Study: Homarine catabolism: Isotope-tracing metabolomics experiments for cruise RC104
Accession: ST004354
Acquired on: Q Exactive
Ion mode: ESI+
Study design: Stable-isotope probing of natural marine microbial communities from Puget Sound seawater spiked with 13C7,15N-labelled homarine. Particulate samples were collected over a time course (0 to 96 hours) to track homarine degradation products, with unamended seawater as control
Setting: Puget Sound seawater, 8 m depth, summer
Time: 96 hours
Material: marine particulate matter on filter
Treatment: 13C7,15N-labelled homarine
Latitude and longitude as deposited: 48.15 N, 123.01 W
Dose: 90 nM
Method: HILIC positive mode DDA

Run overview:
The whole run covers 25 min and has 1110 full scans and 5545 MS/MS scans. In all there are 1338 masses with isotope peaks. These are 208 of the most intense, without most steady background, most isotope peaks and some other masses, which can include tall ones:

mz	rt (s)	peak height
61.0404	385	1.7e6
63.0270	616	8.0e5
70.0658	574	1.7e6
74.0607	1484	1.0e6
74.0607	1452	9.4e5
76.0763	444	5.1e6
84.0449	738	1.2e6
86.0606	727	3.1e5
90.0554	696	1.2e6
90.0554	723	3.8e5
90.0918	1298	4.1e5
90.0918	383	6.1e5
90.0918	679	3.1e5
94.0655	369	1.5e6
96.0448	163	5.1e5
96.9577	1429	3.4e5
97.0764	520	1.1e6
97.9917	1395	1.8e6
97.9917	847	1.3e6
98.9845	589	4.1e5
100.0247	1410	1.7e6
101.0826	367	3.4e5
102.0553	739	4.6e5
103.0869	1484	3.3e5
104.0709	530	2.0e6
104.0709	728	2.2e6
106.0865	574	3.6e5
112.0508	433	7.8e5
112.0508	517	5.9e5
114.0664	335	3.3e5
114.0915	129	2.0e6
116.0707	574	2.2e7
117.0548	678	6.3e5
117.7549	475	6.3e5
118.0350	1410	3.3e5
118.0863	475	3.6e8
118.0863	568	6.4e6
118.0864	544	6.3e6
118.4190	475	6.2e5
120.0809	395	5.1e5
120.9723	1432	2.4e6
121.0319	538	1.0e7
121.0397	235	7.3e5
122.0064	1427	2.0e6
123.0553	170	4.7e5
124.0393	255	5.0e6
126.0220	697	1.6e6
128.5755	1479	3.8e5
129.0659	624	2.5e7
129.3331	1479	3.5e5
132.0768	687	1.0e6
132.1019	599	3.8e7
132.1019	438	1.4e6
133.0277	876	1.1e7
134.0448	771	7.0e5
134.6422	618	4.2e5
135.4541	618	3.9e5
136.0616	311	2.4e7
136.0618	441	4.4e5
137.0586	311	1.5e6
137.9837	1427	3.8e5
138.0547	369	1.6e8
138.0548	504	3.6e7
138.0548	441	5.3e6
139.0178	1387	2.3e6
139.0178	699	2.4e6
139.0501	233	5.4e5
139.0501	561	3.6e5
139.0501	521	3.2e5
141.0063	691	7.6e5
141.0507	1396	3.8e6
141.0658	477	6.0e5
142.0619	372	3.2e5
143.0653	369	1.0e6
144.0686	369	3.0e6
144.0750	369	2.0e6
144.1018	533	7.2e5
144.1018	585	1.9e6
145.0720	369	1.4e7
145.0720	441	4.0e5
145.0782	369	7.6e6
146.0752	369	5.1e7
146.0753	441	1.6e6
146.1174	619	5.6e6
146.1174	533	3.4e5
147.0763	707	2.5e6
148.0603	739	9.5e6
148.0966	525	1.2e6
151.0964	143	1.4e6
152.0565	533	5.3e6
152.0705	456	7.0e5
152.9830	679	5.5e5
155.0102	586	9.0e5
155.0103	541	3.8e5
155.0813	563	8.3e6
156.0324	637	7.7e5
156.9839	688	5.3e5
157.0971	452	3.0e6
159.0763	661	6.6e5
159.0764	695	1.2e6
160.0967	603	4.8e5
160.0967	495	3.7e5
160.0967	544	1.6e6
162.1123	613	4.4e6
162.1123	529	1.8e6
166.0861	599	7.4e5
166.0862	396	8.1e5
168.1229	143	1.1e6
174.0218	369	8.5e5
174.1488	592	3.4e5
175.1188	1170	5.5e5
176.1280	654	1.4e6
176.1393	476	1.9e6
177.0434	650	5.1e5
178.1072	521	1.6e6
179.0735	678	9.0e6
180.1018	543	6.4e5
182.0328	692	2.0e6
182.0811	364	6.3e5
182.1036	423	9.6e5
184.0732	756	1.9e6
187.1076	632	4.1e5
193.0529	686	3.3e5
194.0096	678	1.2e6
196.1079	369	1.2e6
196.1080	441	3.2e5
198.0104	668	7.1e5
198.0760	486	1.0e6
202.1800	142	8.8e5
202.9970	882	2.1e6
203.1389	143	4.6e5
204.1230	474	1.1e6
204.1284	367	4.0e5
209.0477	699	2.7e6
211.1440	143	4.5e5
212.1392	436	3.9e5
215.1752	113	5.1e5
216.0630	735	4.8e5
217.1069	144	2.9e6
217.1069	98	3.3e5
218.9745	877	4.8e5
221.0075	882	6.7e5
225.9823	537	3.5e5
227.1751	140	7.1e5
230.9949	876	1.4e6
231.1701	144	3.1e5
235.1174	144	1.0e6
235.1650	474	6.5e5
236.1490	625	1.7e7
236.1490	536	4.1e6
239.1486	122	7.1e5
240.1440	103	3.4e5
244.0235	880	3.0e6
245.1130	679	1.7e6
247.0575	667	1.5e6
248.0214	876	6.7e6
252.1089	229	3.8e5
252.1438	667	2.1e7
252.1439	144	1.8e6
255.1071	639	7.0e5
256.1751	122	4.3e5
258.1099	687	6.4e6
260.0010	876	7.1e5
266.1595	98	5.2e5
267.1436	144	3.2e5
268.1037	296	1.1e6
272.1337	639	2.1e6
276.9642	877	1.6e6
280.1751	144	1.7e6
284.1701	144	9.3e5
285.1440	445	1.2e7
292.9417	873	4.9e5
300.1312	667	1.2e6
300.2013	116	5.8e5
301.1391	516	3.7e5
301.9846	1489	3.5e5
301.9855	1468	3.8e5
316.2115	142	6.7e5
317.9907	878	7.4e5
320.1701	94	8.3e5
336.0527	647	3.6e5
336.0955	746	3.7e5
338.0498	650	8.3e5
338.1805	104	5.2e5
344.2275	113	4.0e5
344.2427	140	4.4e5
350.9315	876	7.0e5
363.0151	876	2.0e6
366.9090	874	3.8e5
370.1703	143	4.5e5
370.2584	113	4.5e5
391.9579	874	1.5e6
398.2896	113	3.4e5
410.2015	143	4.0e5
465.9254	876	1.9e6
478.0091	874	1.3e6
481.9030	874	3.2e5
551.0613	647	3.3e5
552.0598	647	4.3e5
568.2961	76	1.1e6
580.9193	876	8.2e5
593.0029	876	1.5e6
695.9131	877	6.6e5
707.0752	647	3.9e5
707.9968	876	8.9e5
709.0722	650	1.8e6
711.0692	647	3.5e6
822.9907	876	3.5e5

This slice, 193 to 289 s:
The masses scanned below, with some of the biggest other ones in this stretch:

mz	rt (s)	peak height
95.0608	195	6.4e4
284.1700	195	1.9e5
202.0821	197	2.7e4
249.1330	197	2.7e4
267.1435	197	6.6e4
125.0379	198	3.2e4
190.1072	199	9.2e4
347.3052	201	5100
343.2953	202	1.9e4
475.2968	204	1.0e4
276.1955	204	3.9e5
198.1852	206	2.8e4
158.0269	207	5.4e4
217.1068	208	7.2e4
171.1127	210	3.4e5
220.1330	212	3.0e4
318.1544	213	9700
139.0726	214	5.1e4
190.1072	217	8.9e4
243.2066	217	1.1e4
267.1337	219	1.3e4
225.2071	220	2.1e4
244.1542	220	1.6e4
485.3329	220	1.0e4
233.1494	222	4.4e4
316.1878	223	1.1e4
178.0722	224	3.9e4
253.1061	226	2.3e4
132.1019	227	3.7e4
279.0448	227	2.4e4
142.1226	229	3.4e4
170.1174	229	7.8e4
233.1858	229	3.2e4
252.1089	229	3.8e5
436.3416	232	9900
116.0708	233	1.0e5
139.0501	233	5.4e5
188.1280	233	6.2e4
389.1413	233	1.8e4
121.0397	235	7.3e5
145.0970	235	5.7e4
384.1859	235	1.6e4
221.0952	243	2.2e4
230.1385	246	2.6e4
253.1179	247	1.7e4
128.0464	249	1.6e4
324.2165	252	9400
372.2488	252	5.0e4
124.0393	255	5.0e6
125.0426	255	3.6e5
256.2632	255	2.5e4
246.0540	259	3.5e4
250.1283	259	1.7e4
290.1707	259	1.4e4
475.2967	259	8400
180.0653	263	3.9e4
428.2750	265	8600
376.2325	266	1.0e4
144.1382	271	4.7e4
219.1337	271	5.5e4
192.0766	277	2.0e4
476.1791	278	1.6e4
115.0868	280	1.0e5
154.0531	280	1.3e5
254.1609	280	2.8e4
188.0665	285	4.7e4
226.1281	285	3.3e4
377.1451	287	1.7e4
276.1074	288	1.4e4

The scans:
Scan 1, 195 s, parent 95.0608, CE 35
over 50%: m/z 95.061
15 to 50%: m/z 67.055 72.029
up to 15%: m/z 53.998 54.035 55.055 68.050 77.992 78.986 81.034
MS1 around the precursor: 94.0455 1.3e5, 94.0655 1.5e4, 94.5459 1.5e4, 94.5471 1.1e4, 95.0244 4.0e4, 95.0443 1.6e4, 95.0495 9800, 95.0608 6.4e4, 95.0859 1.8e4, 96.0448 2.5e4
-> Losses from the precursor: HCN to 68.050. Fragments with one fitting formula: 68.050 C4H6N+. The spectrum may be mixed.

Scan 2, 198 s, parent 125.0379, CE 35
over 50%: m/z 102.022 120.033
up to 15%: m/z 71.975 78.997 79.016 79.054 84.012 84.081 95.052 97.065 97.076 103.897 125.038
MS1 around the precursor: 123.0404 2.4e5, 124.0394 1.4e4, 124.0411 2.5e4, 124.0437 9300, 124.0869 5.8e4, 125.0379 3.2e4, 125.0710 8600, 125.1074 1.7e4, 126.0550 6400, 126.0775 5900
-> Unknown. The spectrum may be mixed.

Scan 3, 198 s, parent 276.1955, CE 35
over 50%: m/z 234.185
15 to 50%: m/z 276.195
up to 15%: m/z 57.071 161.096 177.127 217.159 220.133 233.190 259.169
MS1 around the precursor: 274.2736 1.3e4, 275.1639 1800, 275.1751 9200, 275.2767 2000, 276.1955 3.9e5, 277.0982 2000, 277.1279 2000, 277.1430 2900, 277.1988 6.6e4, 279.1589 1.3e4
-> Composition C17H26NO2+; not identified further.
Chance of each structure for C17H25NO2 [M+H]+:
  CC(C)(C)c1cc(C2CC(=O)N2)cc(C(C)(C)C)c1O (in silico): 0.10
  3-(3,5-ditert-butyl-2-hydroxyphenyl)prop-2-enamide, CC(C)(C)c1cc(C=CC(N)=O)c(O)c(C(C)(C)C)c1: 0.03
  other: 0.87
Annotated peaks:
  57.071: C4H9+
  161.096: C11H13O+
  177.127: C12H17O+ loss of C5H9NO
  217.159: C15H21O+ loss of C2H5NO
  220.133: C13H18NO2+ loss of C4H8
  233.190: C16H25O+ loss of HNCO
  234.185: C15H24NO+ loss of C2H2O
  276.195: precursor

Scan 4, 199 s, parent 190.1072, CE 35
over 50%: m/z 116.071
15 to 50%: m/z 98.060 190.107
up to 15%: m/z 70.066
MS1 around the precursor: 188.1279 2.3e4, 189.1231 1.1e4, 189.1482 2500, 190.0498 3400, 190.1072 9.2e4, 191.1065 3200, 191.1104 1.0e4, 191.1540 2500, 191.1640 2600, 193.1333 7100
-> Composition C8H16NO4+; not identified further. Class: Carboxylic acids and derivatives.
Annotated peaks:
  70.066: C4H8N+
  98.060: C5H8NO+ loss of C3H8O3
  116.071: C5H10NO2+ loss of C3H6O2
  190.107: precursor

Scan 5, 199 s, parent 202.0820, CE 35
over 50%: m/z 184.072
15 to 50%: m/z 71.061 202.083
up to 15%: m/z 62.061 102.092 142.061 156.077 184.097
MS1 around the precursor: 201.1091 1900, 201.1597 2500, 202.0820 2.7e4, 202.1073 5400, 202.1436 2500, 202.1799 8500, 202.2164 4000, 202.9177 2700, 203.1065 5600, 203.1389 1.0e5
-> Losses from the precursor: H2O to 184.072, CH2O2 to 156.077, C2H4O2 to 142.061. Fragments with one fitting formula: 156.077 C6H10N3O2+, 142.061 C5H8N3O2+, 102.092 C5H12NO+, 71.061 C3H7N2+.

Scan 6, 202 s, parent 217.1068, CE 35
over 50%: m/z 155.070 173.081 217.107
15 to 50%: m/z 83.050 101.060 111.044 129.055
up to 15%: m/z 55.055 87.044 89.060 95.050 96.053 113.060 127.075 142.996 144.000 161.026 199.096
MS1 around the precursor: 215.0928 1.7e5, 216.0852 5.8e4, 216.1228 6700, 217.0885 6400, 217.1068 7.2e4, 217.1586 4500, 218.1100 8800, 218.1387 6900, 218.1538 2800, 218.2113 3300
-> Composition C10H17O5+; not identified further.
Annotated peaks:
  55.055: C4H7+
  83.050: C5H7O+
  87.044: C4H7O2+
  89.060: C4H9O2+
  95.050: C6H7O+
  101.060: C5H9O2+
  111.044: C6H7O2+
  113.060: C6H9O2+
  127.075: C7H11O2+ loss of C3H6O3
  129.055: C6H9O3+ loss of C4H8O2
  155.070: C8H11O3+ loss of C2H6O2
  173.081: C8H13O4+ loss of C2H4O
  199.096: C10H15O4+ loss of H2O
  217.107: precursor

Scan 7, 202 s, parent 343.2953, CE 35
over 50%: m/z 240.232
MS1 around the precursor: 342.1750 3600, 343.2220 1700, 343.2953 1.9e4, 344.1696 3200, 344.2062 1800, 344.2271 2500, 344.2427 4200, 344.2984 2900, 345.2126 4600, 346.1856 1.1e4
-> [M]+, C19H39N2O3, CCCCCCCCCCCC(=O)NCCC[N+](C)(C)CC(=O)O, Lauramidopropyl betaine [level 2] Chain, branch and double-bond positions are not determined.
Annotated peaks:
  240.232: C15H30NO+

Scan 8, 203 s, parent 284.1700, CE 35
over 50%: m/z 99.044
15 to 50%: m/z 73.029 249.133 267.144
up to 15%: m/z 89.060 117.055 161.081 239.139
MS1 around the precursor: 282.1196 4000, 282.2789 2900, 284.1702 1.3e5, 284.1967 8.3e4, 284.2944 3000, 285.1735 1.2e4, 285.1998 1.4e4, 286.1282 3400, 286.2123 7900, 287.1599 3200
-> Composition C11H26NO7+; not identified further.
Annotated peaks:
  73.029: C3H5O2+
  89.060: C4H9O2+
  99.044: C5H7O2+
  117.055: C5H9O3+
  249.133: C11H21O6+ loss of H2O + NH3
  267.144: C11H23O7+ loss of NH3

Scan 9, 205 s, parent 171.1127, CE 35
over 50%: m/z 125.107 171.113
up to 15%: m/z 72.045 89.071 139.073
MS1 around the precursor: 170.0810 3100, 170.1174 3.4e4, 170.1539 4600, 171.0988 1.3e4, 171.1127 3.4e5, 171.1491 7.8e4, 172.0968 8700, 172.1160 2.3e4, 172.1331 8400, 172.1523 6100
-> Ion C8H15N2O2+, likely [M+H]+ of C8H14N2O2; structure open. Class: Carboxylic acids and derivatives.
Annotated peaks:
  72.045: C3H6NO+ loss of C5H9NO
  89.071: C3H9N2O+ loss of C5H6O
  125.107: C7H13N2+ loss of CH2O2
  171.113: precursor

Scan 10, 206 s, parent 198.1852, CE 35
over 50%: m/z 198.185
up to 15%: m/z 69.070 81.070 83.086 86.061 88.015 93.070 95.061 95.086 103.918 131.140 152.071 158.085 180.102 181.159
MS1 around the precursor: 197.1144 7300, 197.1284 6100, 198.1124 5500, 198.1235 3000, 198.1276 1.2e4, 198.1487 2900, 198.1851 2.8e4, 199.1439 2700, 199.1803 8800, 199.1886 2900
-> Composition C12H24NO+; not identified further.
Chance of each structure for C12H23NO [M+H]+:
  Azacyclotridecan-2-one, O=C1CCCCCCCCCCCN1: 0.39
  N,5-dimethyl-2-propan-2-ylcyclohexane-1-carboxamide, CNC(=O)C1CC(C)CCC1C(C)C: 0.03
  other: 0.58
Annotated peaks:
  69.070: C5H9+
  81.070: C6H9+
  83.086: C6H11+
  86.061: C4H8NO+
  93.070: C7H9+
  95.086: C7H11+
  181.159: C12H21O+ loss of NH3
  198.185: precursor

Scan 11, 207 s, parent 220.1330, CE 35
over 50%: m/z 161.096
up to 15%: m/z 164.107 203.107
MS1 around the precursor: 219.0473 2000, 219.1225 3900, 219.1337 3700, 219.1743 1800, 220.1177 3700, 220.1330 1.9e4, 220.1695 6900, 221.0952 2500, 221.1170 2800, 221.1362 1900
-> Composition C13H18NO2+; not identified further.
Annotated peaks:
  161.096: C11H13O+ loss of C2H5NO
  164.107: C10H14NO+ loss of C3H4O
  203.107: C13H15O2+ loss of NH3

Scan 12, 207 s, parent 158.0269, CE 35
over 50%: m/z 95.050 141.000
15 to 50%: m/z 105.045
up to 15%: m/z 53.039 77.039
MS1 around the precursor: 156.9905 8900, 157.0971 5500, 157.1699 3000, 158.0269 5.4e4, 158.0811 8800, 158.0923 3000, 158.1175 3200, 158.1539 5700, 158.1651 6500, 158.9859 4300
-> [M+H]+ of Benzenesulfonamide (C6H7NO2S); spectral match. N=S(=O)(O)c1ccccc1.
Annotated peaks:
  53.039: C4H5+
  77.039: C6H5+ phenyl
  95.050: C6H7O+ loss of HNOS
  141.000: C6H5O2S+ loss of NH3

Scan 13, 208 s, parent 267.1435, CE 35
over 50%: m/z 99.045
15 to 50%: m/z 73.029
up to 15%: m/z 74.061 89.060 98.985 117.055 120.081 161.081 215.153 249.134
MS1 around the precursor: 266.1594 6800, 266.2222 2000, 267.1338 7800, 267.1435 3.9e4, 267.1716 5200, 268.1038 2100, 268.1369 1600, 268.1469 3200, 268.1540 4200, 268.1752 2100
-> Comes out with scan 8, and the two masses fit one molecule, C11H22O7, as [M+NH4]+ there and [M+H]+ here. The ion is then C11H23O7+.
Chance of each structure for C11H22O7 [M+H]+:
  O=C(O)CCOCCOCCOCCOCCO (in silico): 0.04
  O=C(CCO)OCCOCCOCCOCCO (in silico): 0.03
  O=C(CCOCCO)OCCOCCOCCO (in silico): 0.03
  other: 0.90
Annotated peaks:
  73.029: C3H5O2+
  89.060: C4H9O2+
  99.045: C5H7O2+
  117.055: C5H9O3+
  161.081: C7H13O4+
  249.134: C11H21O6+ loss of H2O

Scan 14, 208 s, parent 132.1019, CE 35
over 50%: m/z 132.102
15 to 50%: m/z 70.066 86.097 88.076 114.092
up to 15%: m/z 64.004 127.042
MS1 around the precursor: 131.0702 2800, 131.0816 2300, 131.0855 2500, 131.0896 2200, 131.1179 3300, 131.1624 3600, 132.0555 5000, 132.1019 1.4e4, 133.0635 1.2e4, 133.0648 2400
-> Composition C6H14NO2+; not identified further.
Annotated peaks:
  70.066: C4H8N+ loss of C2H6O2
  86.097: C5H12N+ loss of CH2O2
  88.076: C4H10NO+ loss of C2H4O
  114.092: C6H12NO+ loss of H2O
  132.102: precursor

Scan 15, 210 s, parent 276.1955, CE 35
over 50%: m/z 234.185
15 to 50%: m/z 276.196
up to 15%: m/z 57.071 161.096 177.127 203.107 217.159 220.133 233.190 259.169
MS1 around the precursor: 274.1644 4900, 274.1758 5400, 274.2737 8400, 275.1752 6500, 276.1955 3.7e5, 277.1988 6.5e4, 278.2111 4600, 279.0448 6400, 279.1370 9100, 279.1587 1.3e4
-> Composition C17H26NO2+; not identified further.
Chance of each structure for C17H25NO2 [M+H]+:
  CC(C)(C)c1cc(C2CC(=O)N2)cc(C(C)(C)C)c1O (in silico): 0.10
  3-(3,5-ditert-butyl-2-hydroxyphenyl)prop-2-enamide, CC(C)(C)c1cc(C=CC(N)=O)c(O)c(C(C)(C)C)c1: 0.03
  other: 0.87
Annotated peaks:
  57.071: C4H9+
  161.096: C11H13O+
  177.127: C12H17O+ loss of C5H9NO
  203.107: C13H15O2+ loss of C4H11N
  217.159: C15H21O+ loss of C2H5NO
  220.133: C13H18NO2+ loss of C4H8
  233.190: C16H25O+ loss of HNCO
  234.185: C15H24NO+ loss of C2H2O
  259.169: C17H23O2+ loss of NH3
  276.196: precursor

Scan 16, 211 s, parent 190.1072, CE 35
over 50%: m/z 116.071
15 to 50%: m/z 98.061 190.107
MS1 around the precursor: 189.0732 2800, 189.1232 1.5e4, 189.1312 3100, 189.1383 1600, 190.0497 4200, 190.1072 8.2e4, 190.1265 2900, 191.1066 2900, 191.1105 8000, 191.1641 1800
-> Composition C8H16NO4+; not identified further. Class: Carboxylic acids and derivatives.
Annotated peaks:
  98.061: C5H8NO+ loss of C3H8O3
  116.071: C5H10NO2+ loss of C3H6O2
  190.107: precursor

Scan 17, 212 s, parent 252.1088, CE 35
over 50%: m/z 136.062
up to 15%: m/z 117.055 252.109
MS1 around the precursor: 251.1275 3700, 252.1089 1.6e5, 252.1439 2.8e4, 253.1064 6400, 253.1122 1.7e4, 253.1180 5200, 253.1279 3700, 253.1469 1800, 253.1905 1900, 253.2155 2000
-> C10H13N5O3, seen as [M+H]+. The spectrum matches Deoxyadenosine, Nc1ncnc2c1ncn2C1CC(O)C(CO)O1 (MSI level 2). (Purine nucleosides).
Annotated peaks:
  117.055: C5H9O3+ from *C1CC(O)C(CO)O1
  136.062: C5H6N5+ protonated adenine
  252.109: precursor

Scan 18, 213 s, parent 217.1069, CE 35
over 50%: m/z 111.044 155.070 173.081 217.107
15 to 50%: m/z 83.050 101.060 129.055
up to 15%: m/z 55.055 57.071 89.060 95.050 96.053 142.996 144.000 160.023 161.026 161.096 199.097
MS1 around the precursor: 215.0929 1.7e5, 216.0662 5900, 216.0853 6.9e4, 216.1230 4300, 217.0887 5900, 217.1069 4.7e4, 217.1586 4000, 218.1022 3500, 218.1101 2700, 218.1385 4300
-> Composition C10H17O5+; not identified further.
Annotated peaks:
  55.055: C4H7+
  57.071: C4H9+
  83.050: C5H7O+
  89.060: C4H9O2+
  95.050: C6H7O+
  101.060: C5H9O2+
  111.044: C6H7O2+
  129.055: C6H9O3+ loss of C4H8O2
  155.070: C8H11O3+ loss of C2H6O2
  173.081: C8H13O4+ loss of C2H4O
  199.097: C10H15O4+ loss of H2O
  217.107: precursor

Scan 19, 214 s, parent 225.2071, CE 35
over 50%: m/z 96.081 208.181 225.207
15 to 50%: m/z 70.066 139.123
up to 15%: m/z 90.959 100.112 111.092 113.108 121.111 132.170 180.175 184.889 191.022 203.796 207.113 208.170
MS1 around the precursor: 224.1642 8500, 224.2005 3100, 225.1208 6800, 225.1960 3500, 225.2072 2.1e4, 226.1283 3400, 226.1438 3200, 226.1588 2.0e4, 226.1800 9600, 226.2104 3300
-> Ion C12H25N4+, likely [M+H]+ of C12H24N4; structure open.
Chance of each structure for C12H24N4 [M+H]+:
  CC1CC2NC(C)NC3NC(C)CC(N1)C23: 0.14
  5,12-dimethyl-1,4,8,11-tetrazacyclotetradeca-4,11-diene, CC1=NCCNCCC(C)=NCCNCC1: 0.10
  CC1CC2NC(C)CC3NC(C)CC(N1)N32: 0.04
  other: 0.72
Annotated peaks:
  70.066: C4H8N+
  96.081: C6H10N+
  100.112: C6H14N+
  111.092: C6H11N2+
  113.108: C6H13N2+
  139.123: C8H15N2+ loss of C4H10N2
  208.181: C12H22N3+ loss of NH3
  225.207: precursor

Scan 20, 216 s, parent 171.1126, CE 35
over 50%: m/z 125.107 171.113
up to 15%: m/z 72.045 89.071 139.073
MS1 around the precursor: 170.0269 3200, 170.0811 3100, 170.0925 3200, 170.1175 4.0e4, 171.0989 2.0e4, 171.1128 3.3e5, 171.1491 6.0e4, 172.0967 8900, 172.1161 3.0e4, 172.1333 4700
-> Composition C8H15N2O2+; not identified further.
Annotated peaks:
  72.045: C3H6NO+ loss of C5H9NO
  89.071: C3H9N2O+ loss of C5H6O
  125.107: C7H13N2+ loss of CH2O2
  171.113: precursor

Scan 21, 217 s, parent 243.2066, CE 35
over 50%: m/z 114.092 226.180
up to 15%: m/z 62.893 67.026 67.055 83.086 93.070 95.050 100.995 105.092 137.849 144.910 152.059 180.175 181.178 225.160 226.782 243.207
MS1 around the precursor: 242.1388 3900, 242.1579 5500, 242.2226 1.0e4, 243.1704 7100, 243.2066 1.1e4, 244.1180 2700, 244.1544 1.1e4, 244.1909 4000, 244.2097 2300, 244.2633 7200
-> Composition C13H27N2O2+; not identified further.
Annotated peaks:
  67.055: C5H7+
  83.086: C6H11+
  93.070: C7H9+
  95.050: C6H7O+
  105.092: C5H13O2+
  114.092: C6H12NO+
  180.175: C12H22N+ loss of CH5NO2
  226.180: C13H24NO2+ loss of NH3
  243.207: precursor

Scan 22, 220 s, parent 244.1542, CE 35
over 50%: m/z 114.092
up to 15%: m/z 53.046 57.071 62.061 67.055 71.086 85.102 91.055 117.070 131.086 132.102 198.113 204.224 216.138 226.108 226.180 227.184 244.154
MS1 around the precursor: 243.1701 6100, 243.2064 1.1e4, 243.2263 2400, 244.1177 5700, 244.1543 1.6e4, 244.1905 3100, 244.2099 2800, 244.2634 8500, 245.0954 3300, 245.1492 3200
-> Composition C12H22NO4+; not identified further.
Annotated peaks:
  57.071: C4H9+
  62.061: C2H8NO+
  67.055: C5H7+
  71.086: C5H11+
  85.102: C6H13+
  91.055: C7H7+
  114.092: C6H12NO+
  117.070: C9H9+
  131.086: C10H11+
  132.102: C6H14NO2+
  198.113: C10H16NO3+ loss of C2H6O
  244.154: precursor

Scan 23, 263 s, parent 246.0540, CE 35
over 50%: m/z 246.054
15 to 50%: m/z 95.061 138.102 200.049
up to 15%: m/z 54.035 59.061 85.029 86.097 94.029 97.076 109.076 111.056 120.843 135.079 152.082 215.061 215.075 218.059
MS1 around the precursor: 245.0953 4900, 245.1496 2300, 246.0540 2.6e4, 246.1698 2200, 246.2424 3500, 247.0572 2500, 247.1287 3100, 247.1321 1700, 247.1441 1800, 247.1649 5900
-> Best ion formula, uncertain: C8H12N3O4S+.
Annotated peaks:
  54.035: C3H4N+
  59.061: C2H7N2+
  85.029: C4H5O2+
  86.097: C5H12N+
  94.029: C5H4NO+
  95.061: C5H7N2+
  97.076: C5H9N2+
  109.076: C6H9N2+
  111.056: C5H7N2O+
  138.102: C7H12N3+
  152.082: C7H10N3O+ loss of CH2O3S
  200.049: C7H10N3O2S+ loss of CH2O2
  246.054: precursor

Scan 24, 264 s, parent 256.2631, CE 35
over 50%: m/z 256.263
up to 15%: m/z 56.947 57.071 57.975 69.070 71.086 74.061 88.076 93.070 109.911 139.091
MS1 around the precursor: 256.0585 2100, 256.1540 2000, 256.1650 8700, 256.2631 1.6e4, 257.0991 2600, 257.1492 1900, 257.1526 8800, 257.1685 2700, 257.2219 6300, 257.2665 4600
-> Ion C16H34NO+, likely [M+H]+ of C16H33NO; structure open.
Chance of each structure:
  Palmitamide, CCCCCCCCCCCCCCCC(N)=O as [M+H]+: 0.18
  Lauryldiethanolamine, CCCCCCCCCCCCN(CCO)CCO as [M+H-H2O]+: 0.04
  4-Dodecylmorpholine, CCCCCCCCCCCCN1CCOCC1 as [M+H]+: 0.03
  other: 0.75
Annotated peaks:
  57.071: C4H9+
  69.070: C5H9+
  71.086: C5H11+
  74.061: C3H8NO+
  88.076: C4H10NO+
  93.070: C7H9+
  256.263: precursor

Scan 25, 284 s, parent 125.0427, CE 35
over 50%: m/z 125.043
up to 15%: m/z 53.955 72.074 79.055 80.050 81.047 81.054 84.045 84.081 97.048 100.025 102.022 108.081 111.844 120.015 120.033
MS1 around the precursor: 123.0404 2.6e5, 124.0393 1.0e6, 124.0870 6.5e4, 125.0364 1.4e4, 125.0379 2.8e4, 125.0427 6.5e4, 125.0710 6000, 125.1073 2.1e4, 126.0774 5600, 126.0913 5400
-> Composition C6H6NO2+; not identified further. What was isolated is the M+1 isotope of that ion. The spectrum may be mixed.

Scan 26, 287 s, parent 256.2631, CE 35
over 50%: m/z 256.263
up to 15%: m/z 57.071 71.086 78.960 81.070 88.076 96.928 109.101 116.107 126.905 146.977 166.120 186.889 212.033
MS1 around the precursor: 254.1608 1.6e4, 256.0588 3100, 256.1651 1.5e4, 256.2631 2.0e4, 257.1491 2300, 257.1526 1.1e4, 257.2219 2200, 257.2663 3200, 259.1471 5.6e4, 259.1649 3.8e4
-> Composition C16H34NO+; not identified further.
Annotated peaks:
  57.071: C4H9+
  71.086: C5H11+
  81.070: C6H9+
  88.076: C4H10NO+
  109.101: C8H13+
  116.107: C6H14NO+
  256.263: precursor

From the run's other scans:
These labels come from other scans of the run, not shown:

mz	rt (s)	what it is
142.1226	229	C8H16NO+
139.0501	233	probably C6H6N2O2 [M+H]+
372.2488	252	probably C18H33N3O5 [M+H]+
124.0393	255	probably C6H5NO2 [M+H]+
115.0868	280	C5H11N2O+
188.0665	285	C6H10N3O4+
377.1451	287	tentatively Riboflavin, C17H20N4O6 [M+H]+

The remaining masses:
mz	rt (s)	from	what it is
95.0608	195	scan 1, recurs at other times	unlabelled (perhaps background, or a peak's tail)
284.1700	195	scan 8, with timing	probably [M+NH4]+ of the molecule that gives 267.1435 (C11H22O7)
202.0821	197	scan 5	unlabelled
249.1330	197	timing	probably [M+H-H2O]+ of the molecule that gives 267.1435 (C11H22O7)
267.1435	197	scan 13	probably C11H22O7 [M+H]+
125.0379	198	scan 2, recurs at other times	unlabelled (perhaps background, or a peak's tail)
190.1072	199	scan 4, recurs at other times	C8H16NO4+ (perhaps background, or a peak's tail)
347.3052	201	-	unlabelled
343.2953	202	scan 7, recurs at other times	putatively Lauramidopropyl betaine or an isomer, C19H39N2O3 [M]+, usually a lab contaminant (perhaps background, or a peak's tail)
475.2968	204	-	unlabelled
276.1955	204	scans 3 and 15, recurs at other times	C17H26NO2+ (perhaps background, or a peak's tail)
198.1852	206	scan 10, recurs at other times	C12H24NO+ (perhaps background, or a peak's tail)
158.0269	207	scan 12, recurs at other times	putatively Benzenesulfonamide, C6H7NO2S [M+H]+ (perhaps background, or a peak's tail)
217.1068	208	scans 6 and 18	C10H17O5+
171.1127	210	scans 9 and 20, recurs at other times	probably C8H14N2O2 [M+H]+ (perhaps background, or a peak's tail)
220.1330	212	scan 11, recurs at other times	C13H18NO2+ (perhaps background, or a peak's tail)
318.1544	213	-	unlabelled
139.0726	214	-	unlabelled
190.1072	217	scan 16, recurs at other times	C8H16NO4+ (perhaps background, or a peak's tail)
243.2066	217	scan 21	C13H27N2O2+
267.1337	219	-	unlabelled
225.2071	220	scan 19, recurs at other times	probably C12H24N4 [M+H]+ (perhaps background, or a peak's tail)
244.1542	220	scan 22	C12H22NO4+
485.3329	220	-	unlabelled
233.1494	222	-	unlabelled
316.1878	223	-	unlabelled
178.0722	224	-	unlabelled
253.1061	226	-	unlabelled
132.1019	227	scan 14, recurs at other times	C6H14NO2+ (perhaps background, or a peak's tail)
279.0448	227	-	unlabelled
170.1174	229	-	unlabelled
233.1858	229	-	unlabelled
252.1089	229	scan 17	putatively Deoxyadenosine, C10H13N5O3 [M+H]+
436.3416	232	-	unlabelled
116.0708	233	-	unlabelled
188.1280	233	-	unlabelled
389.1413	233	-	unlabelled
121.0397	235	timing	probably [M+H-H2O]+ of the molecule that gives 139.0501 (C6H6N2O2)
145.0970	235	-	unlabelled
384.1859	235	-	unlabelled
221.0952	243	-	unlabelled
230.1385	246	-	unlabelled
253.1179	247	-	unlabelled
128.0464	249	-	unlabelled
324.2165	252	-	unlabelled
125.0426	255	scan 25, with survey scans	probably an isotope peak of 124.0393
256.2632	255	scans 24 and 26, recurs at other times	probably C16H33NO [M+H]+ (perhaps background, or a peak's tail)
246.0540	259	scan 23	tentatively C8H12N3O4S+
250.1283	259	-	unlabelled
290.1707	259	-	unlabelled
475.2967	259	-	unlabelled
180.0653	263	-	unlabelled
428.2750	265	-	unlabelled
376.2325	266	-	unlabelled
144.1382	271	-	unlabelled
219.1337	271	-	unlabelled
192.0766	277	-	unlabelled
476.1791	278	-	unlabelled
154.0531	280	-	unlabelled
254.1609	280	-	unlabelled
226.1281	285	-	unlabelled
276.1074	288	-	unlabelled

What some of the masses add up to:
- At 197 s, 3 masses probably come from one molecule, C11H22O7: 267.1435 [M+H]+, 284.1700 [M+NH4]+ and 249.1330 [M+H-H2O]+.
- At 233 s, 2 masses probably come from one molecule, C6H6N2O2: 139.0501 [M+H]+ and 121.0397 [M+H-H2O]+.